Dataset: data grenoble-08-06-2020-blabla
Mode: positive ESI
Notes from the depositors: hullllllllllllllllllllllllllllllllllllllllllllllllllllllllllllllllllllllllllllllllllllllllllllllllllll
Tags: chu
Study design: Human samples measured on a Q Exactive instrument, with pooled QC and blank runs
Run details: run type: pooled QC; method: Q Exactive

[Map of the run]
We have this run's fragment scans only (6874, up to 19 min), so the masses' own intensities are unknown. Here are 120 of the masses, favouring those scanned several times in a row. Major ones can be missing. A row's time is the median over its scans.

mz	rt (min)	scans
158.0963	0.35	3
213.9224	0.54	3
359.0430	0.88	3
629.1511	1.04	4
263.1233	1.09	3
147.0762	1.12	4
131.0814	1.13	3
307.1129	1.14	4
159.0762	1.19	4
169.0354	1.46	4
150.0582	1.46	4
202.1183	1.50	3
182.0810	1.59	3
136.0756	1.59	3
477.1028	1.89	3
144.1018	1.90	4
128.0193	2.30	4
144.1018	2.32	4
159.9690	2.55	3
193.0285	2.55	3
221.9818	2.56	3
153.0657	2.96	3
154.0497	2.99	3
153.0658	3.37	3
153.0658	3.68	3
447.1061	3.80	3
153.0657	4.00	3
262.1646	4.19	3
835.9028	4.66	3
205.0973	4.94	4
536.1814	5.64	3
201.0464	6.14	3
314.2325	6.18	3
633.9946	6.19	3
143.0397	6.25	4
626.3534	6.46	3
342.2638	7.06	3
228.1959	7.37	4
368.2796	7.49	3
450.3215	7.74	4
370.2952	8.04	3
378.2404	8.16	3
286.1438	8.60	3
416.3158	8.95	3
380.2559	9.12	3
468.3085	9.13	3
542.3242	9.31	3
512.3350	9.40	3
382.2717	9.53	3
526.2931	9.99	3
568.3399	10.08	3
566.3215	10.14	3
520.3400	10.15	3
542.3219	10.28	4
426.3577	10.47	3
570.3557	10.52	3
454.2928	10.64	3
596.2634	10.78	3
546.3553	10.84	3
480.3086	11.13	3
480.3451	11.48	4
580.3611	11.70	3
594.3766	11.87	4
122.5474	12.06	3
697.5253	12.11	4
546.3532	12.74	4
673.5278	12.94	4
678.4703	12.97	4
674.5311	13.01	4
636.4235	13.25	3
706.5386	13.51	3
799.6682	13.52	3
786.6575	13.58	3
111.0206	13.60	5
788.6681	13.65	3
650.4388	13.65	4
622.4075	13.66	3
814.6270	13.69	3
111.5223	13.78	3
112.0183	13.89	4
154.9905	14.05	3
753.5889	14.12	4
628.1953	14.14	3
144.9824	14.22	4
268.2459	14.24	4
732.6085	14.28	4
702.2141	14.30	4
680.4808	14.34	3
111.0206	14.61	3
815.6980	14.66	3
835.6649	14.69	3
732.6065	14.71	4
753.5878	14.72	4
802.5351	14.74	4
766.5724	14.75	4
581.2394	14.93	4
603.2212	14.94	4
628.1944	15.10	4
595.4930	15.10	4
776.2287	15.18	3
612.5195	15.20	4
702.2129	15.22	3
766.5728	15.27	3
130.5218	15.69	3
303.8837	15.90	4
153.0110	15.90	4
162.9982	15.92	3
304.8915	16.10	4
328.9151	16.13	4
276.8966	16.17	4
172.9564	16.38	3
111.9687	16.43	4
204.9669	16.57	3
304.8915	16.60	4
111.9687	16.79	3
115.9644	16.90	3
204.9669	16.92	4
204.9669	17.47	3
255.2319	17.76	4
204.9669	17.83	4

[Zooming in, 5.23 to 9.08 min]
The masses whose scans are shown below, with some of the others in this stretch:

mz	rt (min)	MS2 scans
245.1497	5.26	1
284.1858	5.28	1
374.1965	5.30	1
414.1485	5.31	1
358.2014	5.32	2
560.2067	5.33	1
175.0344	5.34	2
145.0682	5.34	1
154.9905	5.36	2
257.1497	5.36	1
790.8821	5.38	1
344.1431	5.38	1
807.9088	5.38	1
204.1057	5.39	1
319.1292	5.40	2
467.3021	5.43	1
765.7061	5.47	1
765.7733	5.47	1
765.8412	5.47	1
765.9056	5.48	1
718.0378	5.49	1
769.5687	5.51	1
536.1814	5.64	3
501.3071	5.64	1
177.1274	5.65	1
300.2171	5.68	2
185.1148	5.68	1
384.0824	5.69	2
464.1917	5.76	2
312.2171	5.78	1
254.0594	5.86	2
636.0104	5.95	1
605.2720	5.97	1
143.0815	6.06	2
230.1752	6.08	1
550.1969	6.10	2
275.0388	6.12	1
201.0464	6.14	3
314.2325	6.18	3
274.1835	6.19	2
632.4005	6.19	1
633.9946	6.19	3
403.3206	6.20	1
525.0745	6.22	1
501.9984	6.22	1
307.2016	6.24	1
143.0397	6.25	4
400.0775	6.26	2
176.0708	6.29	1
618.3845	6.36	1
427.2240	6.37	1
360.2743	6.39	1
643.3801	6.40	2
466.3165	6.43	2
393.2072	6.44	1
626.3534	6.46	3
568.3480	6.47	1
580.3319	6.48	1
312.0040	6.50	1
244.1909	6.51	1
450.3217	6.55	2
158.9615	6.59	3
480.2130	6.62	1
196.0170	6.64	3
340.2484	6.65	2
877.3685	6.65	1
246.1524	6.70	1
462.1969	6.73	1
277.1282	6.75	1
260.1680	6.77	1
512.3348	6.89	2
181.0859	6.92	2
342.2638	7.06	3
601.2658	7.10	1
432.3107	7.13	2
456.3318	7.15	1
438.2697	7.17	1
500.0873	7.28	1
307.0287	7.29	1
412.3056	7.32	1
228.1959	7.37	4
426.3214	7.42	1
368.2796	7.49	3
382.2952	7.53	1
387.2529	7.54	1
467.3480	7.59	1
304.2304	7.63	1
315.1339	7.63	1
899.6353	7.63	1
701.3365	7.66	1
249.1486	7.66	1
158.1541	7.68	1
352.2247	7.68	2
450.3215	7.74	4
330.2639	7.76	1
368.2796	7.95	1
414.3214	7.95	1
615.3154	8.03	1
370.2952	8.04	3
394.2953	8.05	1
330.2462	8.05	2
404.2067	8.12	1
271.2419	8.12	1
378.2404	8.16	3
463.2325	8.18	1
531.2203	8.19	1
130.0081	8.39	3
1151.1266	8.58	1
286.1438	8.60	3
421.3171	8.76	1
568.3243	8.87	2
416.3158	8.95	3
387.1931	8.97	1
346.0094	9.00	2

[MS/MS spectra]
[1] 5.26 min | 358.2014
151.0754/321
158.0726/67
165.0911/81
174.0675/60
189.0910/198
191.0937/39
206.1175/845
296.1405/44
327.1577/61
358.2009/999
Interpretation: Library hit: Laudanosine; C21H27NO4; [M+H]+; COc1ccc(CC2c3cc(OC)c(OC)cc3CCN2C)cc1OC. Isomers are not excluded.
Peak assignments:
151.0754 C9H11O2+ from *Cc1ccc(OC)c(OC)c1
165.0911 C10H13O2+
189.0910 C12H13O2+
206.1175 C12H16NO2+ from *C1c2cc(OC)c(OC)cc2CCN1C
358.2009 C21H28NO4+ precursor

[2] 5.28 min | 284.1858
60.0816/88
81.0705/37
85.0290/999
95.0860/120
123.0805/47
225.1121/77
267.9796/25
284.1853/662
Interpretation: Lipid: CAR 8:2 (C15H25NO4, [M+H]+).
Peak assignments:
60.0816 C3H10N+
85.0290 C4H5O2+
95.0860 C7H11+
123.0805 C8H11O+
225.1121 C12H17O4+ (C3H9N lost)
284.1853 C15H26NO4+ precursor

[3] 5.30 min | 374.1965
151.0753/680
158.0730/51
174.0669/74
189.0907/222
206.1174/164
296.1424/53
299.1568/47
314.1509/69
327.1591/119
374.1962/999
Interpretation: Ion C21H28NO5+, likely [M+H]+ of C21H27NO5; structure open. Class: Isoquinolines and derivatives.
Peak assignments:
151.0753 C9H11O2+
189.0907 C12H13O2+
206.1174 C12H16NO2+
327.1591 C20H23O4+ (CH5NO lost)
374.1962 C21H28NO5+ precursor
Structure candidates for C21H27NO5 [M+H]+, most likely first:
COc1ccc(CC2c3cc(OC)c(OC)cc3CC[N+]2(C)[O-])cc1OC (in silico) 0.18
something else 0.82

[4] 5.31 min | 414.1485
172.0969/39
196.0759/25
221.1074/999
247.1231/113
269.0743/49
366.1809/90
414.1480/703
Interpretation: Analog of Quetiapine Sulfoxide ([O-][S+]1c2ccccc2N=C(N2CCN(CCOCCO)CC2)c2ccccc21); mass difference +13.9793, +O -H2. Formula C21H23N3O4S, [M+H]+. Reads as CH2 oxidized to a carbonyl.
Peak assignments:
172.0969 C8H14NO3+
221.1074 C15H13N2+
247.1231 C17H15N2+
269.0743 C15H13N2OS+
414.1480 C21H24N3O4S+ precursor

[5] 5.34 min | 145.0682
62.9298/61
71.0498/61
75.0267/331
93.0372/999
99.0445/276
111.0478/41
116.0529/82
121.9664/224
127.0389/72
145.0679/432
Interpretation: Candidate ion formulas, none certain: C7H13OS+, score 0.51. Assuming C7H13OS+: fragment formulas: 93.0372 C3H9OS+, 75.0267 C3H7S+, 71.0498 C4H7O+.

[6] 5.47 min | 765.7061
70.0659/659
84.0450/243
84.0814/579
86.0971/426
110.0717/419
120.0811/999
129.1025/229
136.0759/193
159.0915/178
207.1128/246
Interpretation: Fragments with one fitting formula: 136.0759 C8H10NO+, 129.1025 C6H13N2O+, 120.0811 C8H10N+, 110.0717 C5H8N3+, 86.0971 C5H12N+, 84.0814 C5H10N+, 84.0450 C4H6NO+, 70.0659 C4H8N+. Possible markers: 136.0759 (tyrosine immonium), 120.0811 (phenylalanine immonium), 110.0717 (histidine immonium).

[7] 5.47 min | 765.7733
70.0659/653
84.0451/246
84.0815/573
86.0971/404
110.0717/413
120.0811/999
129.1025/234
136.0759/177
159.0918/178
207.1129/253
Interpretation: Fragments with one fitting formula: 159.0918 C10H11N2+, 136.0759 C8H10NO+, 129.1025 C6H13N2O+, 120.0811 C8H10N+, 110.0717 C5H8N3+, 86.0971 C5H12N+, 84.0815 C5H10N+, 84.0451 C4H6NO+, 70.0659 C4H8N+. Possible markers: 159.0918 (tryptophan immonium), 136.0759 (tyrosine immonium), 120.0811 (phenylalanine immonium).

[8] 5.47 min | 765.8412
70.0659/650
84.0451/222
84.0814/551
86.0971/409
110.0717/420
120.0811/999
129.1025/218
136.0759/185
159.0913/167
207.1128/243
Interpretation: Fragments with one fitting formula: 136.0759 C8H10NO+, 129.1025 C6H13N2O+, 120.0811 C8H10N+, 110.0717 C5H8N3+, 86.0971 C5H12N+, 84.0814 C5H10N+, 84.0451 C4H6NO+, 70.0659 C4H8N+. Possible markers: 136.0759 (tyrosine immonium), 120.0811 (phenylalanine immonium), 110.0717 (histidine immonium).

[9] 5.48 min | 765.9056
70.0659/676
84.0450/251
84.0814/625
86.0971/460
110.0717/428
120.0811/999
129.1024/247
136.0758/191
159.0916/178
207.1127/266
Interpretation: Fragments with one fitting formula: 136.0758 C8H10NO+, 129.1024 C6H13N2O+, 120.0811 C8H10N+, 110.0717 C5H8N3+, 86.0971 C5H12N+, 84.0814 C5H10N+, 84.0450 C4H6NO+, 70.0659 C4H8N+. Possible markers: 136.0758 (tyrosine immonium), 120.0811 (phenylalanine immonium), 110.0717 (histidine immonium).

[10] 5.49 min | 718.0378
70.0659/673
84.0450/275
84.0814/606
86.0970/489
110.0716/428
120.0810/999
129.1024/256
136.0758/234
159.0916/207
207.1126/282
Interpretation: Fragments with one fitting formula: 136.0758 C8H10NO+, 129.1024 C6H13N2O+, 120.0810 C8H10N+, 110.0716 C5H8N3+, 86.0970 C5H12N+, 84.0814 C5H10N+, 84.0450 C4H6NO+, 70.0659 C4H8N+. Possible markers: 136.0758 (tyrosine immonium), 120.0810 (phenylalanine immonium), 110.0716 (histidine immonium).

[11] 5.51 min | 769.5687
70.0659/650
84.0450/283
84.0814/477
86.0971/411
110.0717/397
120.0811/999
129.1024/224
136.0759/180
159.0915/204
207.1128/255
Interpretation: Fragments with one fitting formula: 136.0759 C8H10NO+, 129.1024 C6H13N2O+, 120.0811 C8H10N+, 110.0717 C5H8N3+, 86.0971 C5H12N+, 84.0814 C5H10N+, 84.0450 C4H6NO+, 70.0659 C4H8N+. Possible markers: 136.0759 (tyrosine immonium), 120.0811 (phenylalanine immonium), 110.0717 (histidine immonium).

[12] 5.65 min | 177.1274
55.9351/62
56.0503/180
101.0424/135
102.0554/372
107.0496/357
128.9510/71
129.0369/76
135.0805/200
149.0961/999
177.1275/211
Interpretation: Ion formula C12H17O+; adduct and structure open. This scan alone may not settle the call.
Peak assignments:
107.0496 C7H7O+ (C5H10 lost)
135.0805 C9H11O+ (C3H6 lost)
149.0961 C10H13O+ (C2H4 lost)
177.1275 C12H17O+ precursor

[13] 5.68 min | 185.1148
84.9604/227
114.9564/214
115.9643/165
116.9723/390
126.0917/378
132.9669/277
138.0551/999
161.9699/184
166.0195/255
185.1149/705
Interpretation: Reads as inorganic or metal-containing ion. This scan alone may not settle the call.

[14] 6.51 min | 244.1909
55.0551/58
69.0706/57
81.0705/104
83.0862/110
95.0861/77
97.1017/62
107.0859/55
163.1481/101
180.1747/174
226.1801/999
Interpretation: Ion C13H26NO3+, likely [M+H]+ of C13H25NO3; structure open.
Peak assignments:
55.0551 C4H7+
69.0706 C5H9+
81.0705 C6H9+
83.0862 C6H11+
95.0861 C7H11+
97.1017 C7H13+
107.0859 C8H11+
163.1481 C12H19+
180.1747 C12H22N+ (CH2O2 + H2O lost)
226.1801 C13H24NO2+ (H2O lost)
Structure candidates for C13H25NO3 [M+H]+, most likely first:
13-amino-13-oxotridecanoic acid, NC(=O)CCCCCCCCCCCC(=O)O (in silico) 0.21
something else 0.79

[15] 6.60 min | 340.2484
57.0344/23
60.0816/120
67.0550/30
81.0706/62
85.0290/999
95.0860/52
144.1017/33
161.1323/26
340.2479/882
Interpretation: Fragments are those of a acylcarnitine. Mass fits CAR 12:2, C19H33NO4, as [M+H]+.
Peak assignments:
60.0816 C3H10N+
81.0706 C6H9+
85.0290 C4H5O2+
95.0860 C7H11+
340.2479 C19H34NO4+ precursor

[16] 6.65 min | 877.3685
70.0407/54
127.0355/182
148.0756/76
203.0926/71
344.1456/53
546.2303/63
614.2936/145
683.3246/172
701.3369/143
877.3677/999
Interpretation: Ion C43H51F2N8O10+, likely [M+H]+ of C43H50F2N8O10; structure open.
Structure candidates for C43H50F2N8O10 [M+H]+, most likely first:
CCC(C(C)OC1OC(C(=O)O)C(O)C(O)C1O)n1ncn(-c2ccc(N3CCN(c4ccc(OCC5COC(Cn6cncn6)(c6ccc(F)cc6F)C5)cc4)CC3)cc2)c1=O 0.61
CCC(C(C)O)n1ncn(-c2ccc(N3CCN(c4ccc(OCC5COC(Cn6c[n+](C7OC(C(=O)[O-])C(O)C(O)C7O)cn6)(c6ccc(F)cc6F)C5)cc4)CC3)cc2)c1=O 0.07
something else 0.32

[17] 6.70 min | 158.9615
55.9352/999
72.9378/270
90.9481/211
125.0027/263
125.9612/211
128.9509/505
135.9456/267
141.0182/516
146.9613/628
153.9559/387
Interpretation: Reads as salt cluster ion.

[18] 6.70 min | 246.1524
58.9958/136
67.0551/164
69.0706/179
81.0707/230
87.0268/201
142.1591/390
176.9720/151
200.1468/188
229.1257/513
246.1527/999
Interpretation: [M+H]+ of C12H23NO2S; best candidate, uncertain: 2-octyl-1,3-thiazolidine-4-carboxylic acid, CCCCCCCCC1NC(C(=O)O)CS1.
Peak assignments:
58.9958 C2H3S+
67.0551 C5H7+
69.0706 C5H9+
81.0707 C6H9+
87.0268 C4H7S+
142.1591 C9H20N+
200.1468 C11H22NS+ (CH2O2 lost)
229.1257 C12H21O2S+ (NH3 lost)
246.1527 C12H24NO2S+ precursor
Structure candidates for C12H23NO2S [M+H]+, most likely first:
2-octyl-1,3-thiazolidine-4-carboxylic acid, CCCCCCCCC1NC(C(=O)O)CS1 0.69
something else 0.31

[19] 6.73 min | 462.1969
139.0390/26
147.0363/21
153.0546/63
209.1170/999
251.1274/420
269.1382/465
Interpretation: Ion C20H32NO11+, likely [M+NH4]+ of C20H28O11; structure open.
Peak assignments:
153.0546 C8H9O3+
209.1170 C12H17O3+

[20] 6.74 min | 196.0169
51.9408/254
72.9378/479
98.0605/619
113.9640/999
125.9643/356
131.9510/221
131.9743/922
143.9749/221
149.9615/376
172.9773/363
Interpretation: Reads as inorganic or metal-containing ion.

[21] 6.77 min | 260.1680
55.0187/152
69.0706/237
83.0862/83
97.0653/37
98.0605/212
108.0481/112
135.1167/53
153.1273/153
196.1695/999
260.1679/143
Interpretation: Ion C13H26NO2S+, likely [M+H]+ of C13H25NO2S; structure open.
Peak assignments:
55.0187 C3H3O+
69.0706 C5H9+
83.0862 C6H11+
98.0605 C5H8NO+
108.0481 C3H10NOS+
135.1167 C10H15+
153.1273 C10H17O+
196.1695 C12H22NO+ (CH4OS lost)
260.1679 C13H26NO2S+ precursor

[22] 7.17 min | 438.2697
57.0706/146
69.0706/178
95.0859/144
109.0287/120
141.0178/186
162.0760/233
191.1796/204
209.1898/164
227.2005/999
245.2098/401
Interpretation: Ion formula C20H40NO9+; adduct and structure open.
Peak assignments:
57.0706 C4H9+
69.0706 C5H9+
95.0859 C7H11+
109.0287 C6H5O2+
141.0178 C6H5O4+
162.0760 C6H12NO4+
191.1796 C14H23+
209.1898 C14H25O+
227.2005 C14H27O2+

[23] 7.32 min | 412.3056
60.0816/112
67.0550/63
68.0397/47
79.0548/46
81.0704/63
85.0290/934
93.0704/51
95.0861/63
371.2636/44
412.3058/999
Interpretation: acylcarnitine; CAR 16:2;O; C23H41NO5; [M+H]+.
Peak assignments:
60.0816 C3H10N+
67.0550 C5H7+
79.0548 C6H7+
81.0704 C6H9+
85.0290 C4H5O2+
93.0704 C7H9+
95.0861 C7H11+
412.3058 C23H42NO5+ precursor

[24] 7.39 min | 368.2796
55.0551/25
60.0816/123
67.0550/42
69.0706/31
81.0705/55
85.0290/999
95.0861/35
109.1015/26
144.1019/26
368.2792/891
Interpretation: acylcarnitine; CAR 14:2; C21H37NO4; [M+H]+.
Peak assignments:
60.0816 C3H10N+
67.0550 C5H7+
81.0705 C6H9+
85.0290 C4H5O2+
368.2792 C21H38NO4+ precursor

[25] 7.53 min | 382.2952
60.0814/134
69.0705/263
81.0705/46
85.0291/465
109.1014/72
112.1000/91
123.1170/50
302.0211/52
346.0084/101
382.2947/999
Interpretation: Ion formula C22H40NO4+; adduct and structure open.
Peak assignments:
60.0814 C3H10N+
69.0705 C5H9+
81.0705 C6H9+
85.0291 C4H5O2+
109.1014 C8H13+
123.1170 C9H15+
382.2947 C22H40NO4+ precursor

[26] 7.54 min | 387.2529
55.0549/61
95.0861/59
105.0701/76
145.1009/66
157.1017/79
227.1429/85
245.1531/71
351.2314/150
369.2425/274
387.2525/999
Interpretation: Ion formula C24H35O4+; adduct and structure open. Class: Steroids and steroid derivatives.
Peak assignments:
55.0549 C4H7+
95.0861 C7H11+
105.0701 C8H9+
145.1009 C11H13+
157.1017 C12H13+
227.1429 C16H19O+
369.2425 C24H33O3+ (H2O lost)
387.2525 C24H35O4+ precursor

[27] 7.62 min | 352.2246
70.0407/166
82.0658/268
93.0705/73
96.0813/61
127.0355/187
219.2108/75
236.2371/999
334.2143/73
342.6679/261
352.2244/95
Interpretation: Tentative composition C16H35NO5P+. Some main peaks are unassigned, so the spectrum may be mixed.

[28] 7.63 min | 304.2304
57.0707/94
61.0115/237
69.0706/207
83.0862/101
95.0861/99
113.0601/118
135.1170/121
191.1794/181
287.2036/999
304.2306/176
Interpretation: Ion formula C16H34NO2S+; adduct and structure open.

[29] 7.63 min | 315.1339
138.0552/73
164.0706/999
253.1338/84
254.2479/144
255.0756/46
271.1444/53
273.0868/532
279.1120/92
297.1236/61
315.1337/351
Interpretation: Ion C17H19N2O4+, likely [M+H]+ of C17H18N2O4; structure open.
Peak assignments:
138.0552 C7H8NO2+
164.0706 C9H10NO2+
253.1338 C16H17N2O+ (CH2O3 lost)
271.1444 C16H19N2O2+ (CO2 lost)
297.1236 C17H17N2O3+ (H2O lost)
315.1337 C17H19N2O4+ precursor

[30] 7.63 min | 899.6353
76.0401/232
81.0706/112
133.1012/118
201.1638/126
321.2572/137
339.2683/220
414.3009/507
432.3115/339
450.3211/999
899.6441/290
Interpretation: Ion formula C52H87N2O10+; adduct and structure open. Class: Steroids and steroid derivatives.
Peak assignments:
76.0401 C2H6NO2+
81.0706 C6H9+
133.1012 C10H13+
201.1638 C15H21+
339.2683 C24H35O+
414.3009 C26H40NO3+
432.3115 C26H42NO4+
899.6441 C52H87N2O10+ precursor

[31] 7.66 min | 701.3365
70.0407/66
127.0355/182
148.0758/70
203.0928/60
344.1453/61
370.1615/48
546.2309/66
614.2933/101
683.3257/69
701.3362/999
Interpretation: [M+H]+ of Posaconazole (C37H42F2N8O4); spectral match. CCC(C(C)O)n1ncn(-c2ccc(N3CCN(c4ccc(OCC5COC(Cn6cncn6)(c6ccc(F)cc6F)C5)cc4)CC3)cc2)c1=O.
Peak assignments:
127.0355 C7H5F2+
148.0758 C9H10NO+
203.0928 C10H11N4O+
546.2309 C28H28F2N8O2+•
701.3362 C37H43F2N8O4+ precursor

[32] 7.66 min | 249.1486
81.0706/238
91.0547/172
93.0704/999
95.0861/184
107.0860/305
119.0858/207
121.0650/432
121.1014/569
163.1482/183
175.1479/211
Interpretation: Ion C15H21O3+, likely [M+H]+ of C15H20O3; structure open.
Peak assignments:
81.0706 C6H9+
91.0547 C7H7+
93.0704 C7H9+
95.0861 C7H11+
107.0860 C8H11+
119.0858 C9H11+
121.0650 C8H9O+
121.1014 C9H13+
163.1482 C12H19+ (C3H2O3 lost)
175.1479 C13H19+ (C2H2O3 lost)

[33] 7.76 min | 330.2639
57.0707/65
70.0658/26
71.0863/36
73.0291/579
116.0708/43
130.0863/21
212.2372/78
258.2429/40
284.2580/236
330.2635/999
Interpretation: Ion formula C18H36NO4+; adduct and structure open.
Peak assignments:
57.0707 C4H9+
70.0658 C4H8N+
71.0863 C5H11+
73.0291 C3H5O2+
116.0708 C5H10NO2+
212.2372 C14H30N+
258.2429 C15H32NO2+ (C3H4O2 lost)
330.2635 C18H36NO4+ precursor

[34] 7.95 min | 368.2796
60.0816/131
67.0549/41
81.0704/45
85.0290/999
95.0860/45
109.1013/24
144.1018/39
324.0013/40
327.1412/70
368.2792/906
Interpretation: Ion formula C21H38NO4+; adduct and structure open.
Peak assignments:
60.0816 C3H10N+
67.0549 C5H7+
81.0704 C6H9+
85.0290 C4H5O2+
95.0860 C7H11+
368.2792 C21H38NO4+ precursor

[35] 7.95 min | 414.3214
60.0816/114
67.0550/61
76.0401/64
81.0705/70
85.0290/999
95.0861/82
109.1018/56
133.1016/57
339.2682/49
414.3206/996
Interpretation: [M+H]+ of CAR 16:1;O, C23H43NO5 (rule-based lipid annotation).
Peak assignments:
60.0816 C3H10N+
67.0550 C5H7+
76.0401 C2H6NO2+
81.0705 C6H9+
85.0290 C4H5O2+
95.0861 C7H11+
109.1018 C8H13+
133.1016 C10H13+
414.3206 C23H44NO5+ precursor

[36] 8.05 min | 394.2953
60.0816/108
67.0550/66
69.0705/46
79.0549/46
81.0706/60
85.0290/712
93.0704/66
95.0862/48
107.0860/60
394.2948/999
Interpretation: Ion formula C23H40NO4+; adduct and structure open. Class: Fatty Acyls.
Peak assignments:
60.0816 C3H10N+
67.0550 C5H7+
69.0705 C5H9+
79.0549 C6H7+
81.0706 C6H9+
85.0290 C4H5O2+
93.0704 C7H9+
95.0862 C7H11+
107.0860 C8H11+
394.2948 C23H40NO4+ precursor

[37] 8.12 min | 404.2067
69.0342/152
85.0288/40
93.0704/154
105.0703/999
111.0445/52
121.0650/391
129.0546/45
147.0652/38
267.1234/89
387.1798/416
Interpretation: Ion C22H30NO6+, likely [M+NH4]+ of C22H26O6; structure open.
Peak assignments:
69.0342 C4H5O+
85.0288 C4H5O2+
93.0704 C7H9+
105.0703 C8H9+
111.0445 C6H7O2+
121.0650 C8H9O+
129.0546 C6H9O3+
267.1234 C14H19O5+
Structure candidates for C22H26O6 [M+NH4]+, most likely first:
Cc1ccc(C2OC3COC(c4ccc(C)cc4)OC3C(C(O)CO)O2)cc1 0.47
Cc1cccc(C2OC3COC(c4cccc(C)c4)OC3C(C(O)CO)O2)c1 0.06
Cc1ccccc1C1OC2COC(c3ccccc3C)OC2C(C(O)CO)O1 0.05
Cc1ccc(C2OCC(C3OC(c4ccc(C)cc4)OC3C(O)CO)O2)cc1 0.04
something else 0.38

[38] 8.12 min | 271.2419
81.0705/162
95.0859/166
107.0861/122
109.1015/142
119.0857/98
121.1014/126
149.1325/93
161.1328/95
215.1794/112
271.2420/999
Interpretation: Ion formula C20H31+; adduct and structure open.
Peak assignments:
81.0705 C6H9+
95.0859 C7H11+
107.0861 C8H11+
109.1015 C8H13+
119.0857 C9H11+
121.1014 C9H13+
149.1325 C11H17+
161.1328 C12H17+
215.1794 C16H23+ (C4H8 lost)
271.2420 C20H31+ precursor

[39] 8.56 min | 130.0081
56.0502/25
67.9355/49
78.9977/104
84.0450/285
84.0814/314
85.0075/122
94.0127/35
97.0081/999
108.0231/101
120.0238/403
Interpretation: Probably not a sample metabolite as such: aluminium adduct ion, AlC3H5NO3+.

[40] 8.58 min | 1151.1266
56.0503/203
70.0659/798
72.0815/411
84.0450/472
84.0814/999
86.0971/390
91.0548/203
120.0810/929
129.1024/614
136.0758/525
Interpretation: Fragments with one fitting formula: 136.0758 C8H10NO+, 129.1024 C6H13N2O+, 120.0810 C8H10N+, 91.0548 C7H7+, 86.0971 C5H12N+, 84.0814 C5H10N+, 84.0450 C4H6NO+, 72.0815 C4H10N+, 70.0659 C4H8N+. Possible markers: 136.0758 (tyrosine immonium), 120.0810 (phenylalanine immonium), 91.0548 (benzyl or tropylium).

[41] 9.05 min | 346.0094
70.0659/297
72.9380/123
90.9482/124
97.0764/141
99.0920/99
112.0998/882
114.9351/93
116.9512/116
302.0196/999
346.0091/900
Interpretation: Probably not a sample metabolite as such: iron adduct ion, FeC10H14N2O8+.

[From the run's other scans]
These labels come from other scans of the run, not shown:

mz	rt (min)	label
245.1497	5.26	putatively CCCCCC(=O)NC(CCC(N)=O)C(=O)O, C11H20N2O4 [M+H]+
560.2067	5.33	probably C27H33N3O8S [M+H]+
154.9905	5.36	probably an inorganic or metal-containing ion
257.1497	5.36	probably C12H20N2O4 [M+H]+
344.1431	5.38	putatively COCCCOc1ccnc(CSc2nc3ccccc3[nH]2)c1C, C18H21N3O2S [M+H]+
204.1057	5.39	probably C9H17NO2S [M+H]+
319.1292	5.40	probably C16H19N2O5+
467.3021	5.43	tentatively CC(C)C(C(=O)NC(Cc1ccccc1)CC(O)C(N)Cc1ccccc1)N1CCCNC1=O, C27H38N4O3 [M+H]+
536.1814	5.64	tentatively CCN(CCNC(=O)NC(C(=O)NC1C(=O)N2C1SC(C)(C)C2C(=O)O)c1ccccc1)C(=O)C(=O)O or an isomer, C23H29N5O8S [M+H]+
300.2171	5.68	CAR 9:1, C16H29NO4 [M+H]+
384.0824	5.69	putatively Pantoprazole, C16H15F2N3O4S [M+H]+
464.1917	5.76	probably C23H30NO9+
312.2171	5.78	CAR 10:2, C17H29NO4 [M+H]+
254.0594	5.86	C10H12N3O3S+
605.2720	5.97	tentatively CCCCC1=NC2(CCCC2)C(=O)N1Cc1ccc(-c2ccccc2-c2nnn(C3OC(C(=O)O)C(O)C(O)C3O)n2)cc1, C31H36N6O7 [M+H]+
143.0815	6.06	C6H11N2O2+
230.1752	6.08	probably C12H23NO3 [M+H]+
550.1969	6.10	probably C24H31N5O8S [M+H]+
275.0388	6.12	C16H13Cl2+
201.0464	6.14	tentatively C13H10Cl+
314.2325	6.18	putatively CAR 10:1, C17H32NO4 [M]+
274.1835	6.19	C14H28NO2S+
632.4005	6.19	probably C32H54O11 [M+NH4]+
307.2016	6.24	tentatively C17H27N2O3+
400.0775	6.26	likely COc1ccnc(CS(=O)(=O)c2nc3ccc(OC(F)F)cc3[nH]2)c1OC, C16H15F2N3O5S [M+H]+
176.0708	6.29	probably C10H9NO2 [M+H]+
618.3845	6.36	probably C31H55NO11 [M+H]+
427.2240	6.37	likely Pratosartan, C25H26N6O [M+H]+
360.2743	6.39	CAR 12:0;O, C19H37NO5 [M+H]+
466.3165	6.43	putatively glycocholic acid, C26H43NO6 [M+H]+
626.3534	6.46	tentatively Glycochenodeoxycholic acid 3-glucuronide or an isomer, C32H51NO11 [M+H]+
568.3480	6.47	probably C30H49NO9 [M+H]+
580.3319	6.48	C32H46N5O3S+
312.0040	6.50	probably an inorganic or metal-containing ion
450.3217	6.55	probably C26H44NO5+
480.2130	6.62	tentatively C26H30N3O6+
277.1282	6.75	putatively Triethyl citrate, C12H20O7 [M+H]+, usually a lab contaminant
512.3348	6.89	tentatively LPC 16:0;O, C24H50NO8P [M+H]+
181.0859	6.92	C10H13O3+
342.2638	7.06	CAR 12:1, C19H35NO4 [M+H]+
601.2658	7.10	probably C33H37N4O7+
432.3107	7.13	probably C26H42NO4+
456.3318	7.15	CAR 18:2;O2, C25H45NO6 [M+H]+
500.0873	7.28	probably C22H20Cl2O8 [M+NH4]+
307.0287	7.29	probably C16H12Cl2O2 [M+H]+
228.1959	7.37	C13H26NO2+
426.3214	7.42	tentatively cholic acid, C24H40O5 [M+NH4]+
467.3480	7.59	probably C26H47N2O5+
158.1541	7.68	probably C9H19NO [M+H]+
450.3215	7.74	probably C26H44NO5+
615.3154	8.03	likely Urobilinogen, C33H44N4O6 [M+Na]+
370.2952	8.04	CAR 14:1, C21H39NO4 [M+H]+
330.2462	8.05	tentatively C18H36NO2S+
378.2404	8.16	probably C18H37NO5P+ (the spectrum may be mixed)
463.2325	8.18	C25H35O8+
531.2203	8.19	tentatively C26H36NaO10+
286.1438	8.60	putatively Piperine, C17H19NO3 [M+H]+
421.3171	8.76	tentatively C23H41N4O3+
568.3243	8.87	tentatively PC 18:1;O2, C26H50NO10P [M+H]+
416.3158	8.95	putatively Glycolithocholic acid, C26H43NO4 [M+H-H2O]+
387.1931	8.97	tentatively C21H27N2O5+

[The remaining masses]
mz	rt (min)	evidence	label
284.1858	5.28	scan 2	CAR 8:2, C15H25NO4 [M+H]+
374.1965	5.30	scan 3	probably C21H27NO5 [M+H]+
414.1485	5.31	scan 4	probably C21H23N3O4S [M+H]+
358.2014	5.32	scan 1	putatively Laudanosine, C21H27NO4 [M+H]+
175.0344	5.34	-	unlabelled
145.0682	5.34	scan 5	unlabelled
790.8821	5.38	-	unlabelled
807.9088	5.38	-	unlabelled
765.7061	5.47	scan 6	unlabelled
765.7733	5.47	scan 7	unlabelled
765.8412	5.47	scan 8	unlabelled
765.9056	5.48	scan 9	unlabelled
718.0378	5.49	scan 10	unlabelled
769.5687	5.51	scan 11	unlabelled
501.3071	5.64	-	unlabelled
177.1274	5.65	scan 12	probably C12H17O+
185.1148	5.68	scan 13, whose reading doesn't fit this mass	unlabelled
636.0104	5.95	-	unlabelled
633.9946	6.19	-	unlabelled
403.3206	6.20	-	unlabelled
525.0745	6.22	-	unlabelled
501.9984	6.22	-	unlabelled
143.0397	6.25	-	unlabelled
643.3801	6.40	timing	probably [M+NH4]+ of the molecule that gives 626.3534 (tentatively Glycochenodeoxycholic acid 3-glucuronide or an isomer)
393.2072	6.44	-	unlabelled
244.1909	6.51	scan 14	probably C13H25NO3 [M+H]+
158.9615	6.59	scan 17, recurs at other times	probably a salt cluster ion (perhaps background, or a peak's tail)
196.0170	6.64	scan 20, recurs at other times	probably an inorganic or metal-containing ion (perhaps background, or a peak's tail)
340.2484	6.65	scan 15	CAR 12:2, C19H33NO4 [M+H]+
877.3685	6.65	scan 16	probably C43H50F2N8O10 [M+H]+
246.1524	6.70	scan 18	tentatively 2-octyl-1,3-thiazolidine-4-carboxylic acid, C12H23NO2S [M+H]+
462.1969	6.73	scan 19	probably C20H28O11 [M+NH4]+
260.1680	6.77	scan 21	probably C13H25NO2S [M+H]+
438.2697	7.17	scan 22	C20H40NO9+
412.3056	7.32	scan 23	CAR 16:2;O, C23H41NO5 [M+H]+
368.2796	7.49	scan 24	CAR 14:2, C21H37NO4 [M+H]+
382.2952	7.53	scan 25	C22H40NO4+
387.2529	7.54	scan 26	C24H35O4+
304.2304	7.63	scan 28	probably C16H34NO2S+
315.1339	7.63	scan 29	probably C17H18N2O4 [M+H]+
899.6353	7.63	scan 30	C52H87N2O10+
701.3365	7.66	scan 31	putatively Posaconazole, C37H42F2N8O4 [M+H]+
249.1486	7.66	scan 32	probably C15H20O3 [M+H]+
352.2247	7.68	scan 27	tentatively C16H35NO5P+ (the spectrum may be mixed)
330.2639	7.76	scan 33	C18H36NO4+
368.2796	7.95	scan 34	C21H38NO4+
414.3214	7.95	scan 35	CAR 16:1;O, C23H43NO5 [M+H]+
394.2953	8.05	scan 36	C23H40NO4+
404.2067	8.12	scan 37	probably C22H26O6 [M+NH4]+
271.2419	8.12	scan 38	C20H31+
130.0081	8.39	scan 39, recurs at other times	probably an aluminium adduct ion (perhaps background, or a peak's tail)
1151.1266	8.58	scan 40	unlabelled
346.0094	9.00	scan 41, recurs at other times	probably an iron adduct ion (perhaps background, or a peak's tail)

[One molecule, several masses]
- At 6.46 min, 2 masses probably come from one molecule, tentatively Glycochenodeoxycholic acid 3-glucuronide or an isomer (C32H51NO11): 626.3534 [M+H]+ and 643.3801 [M+NH4]+.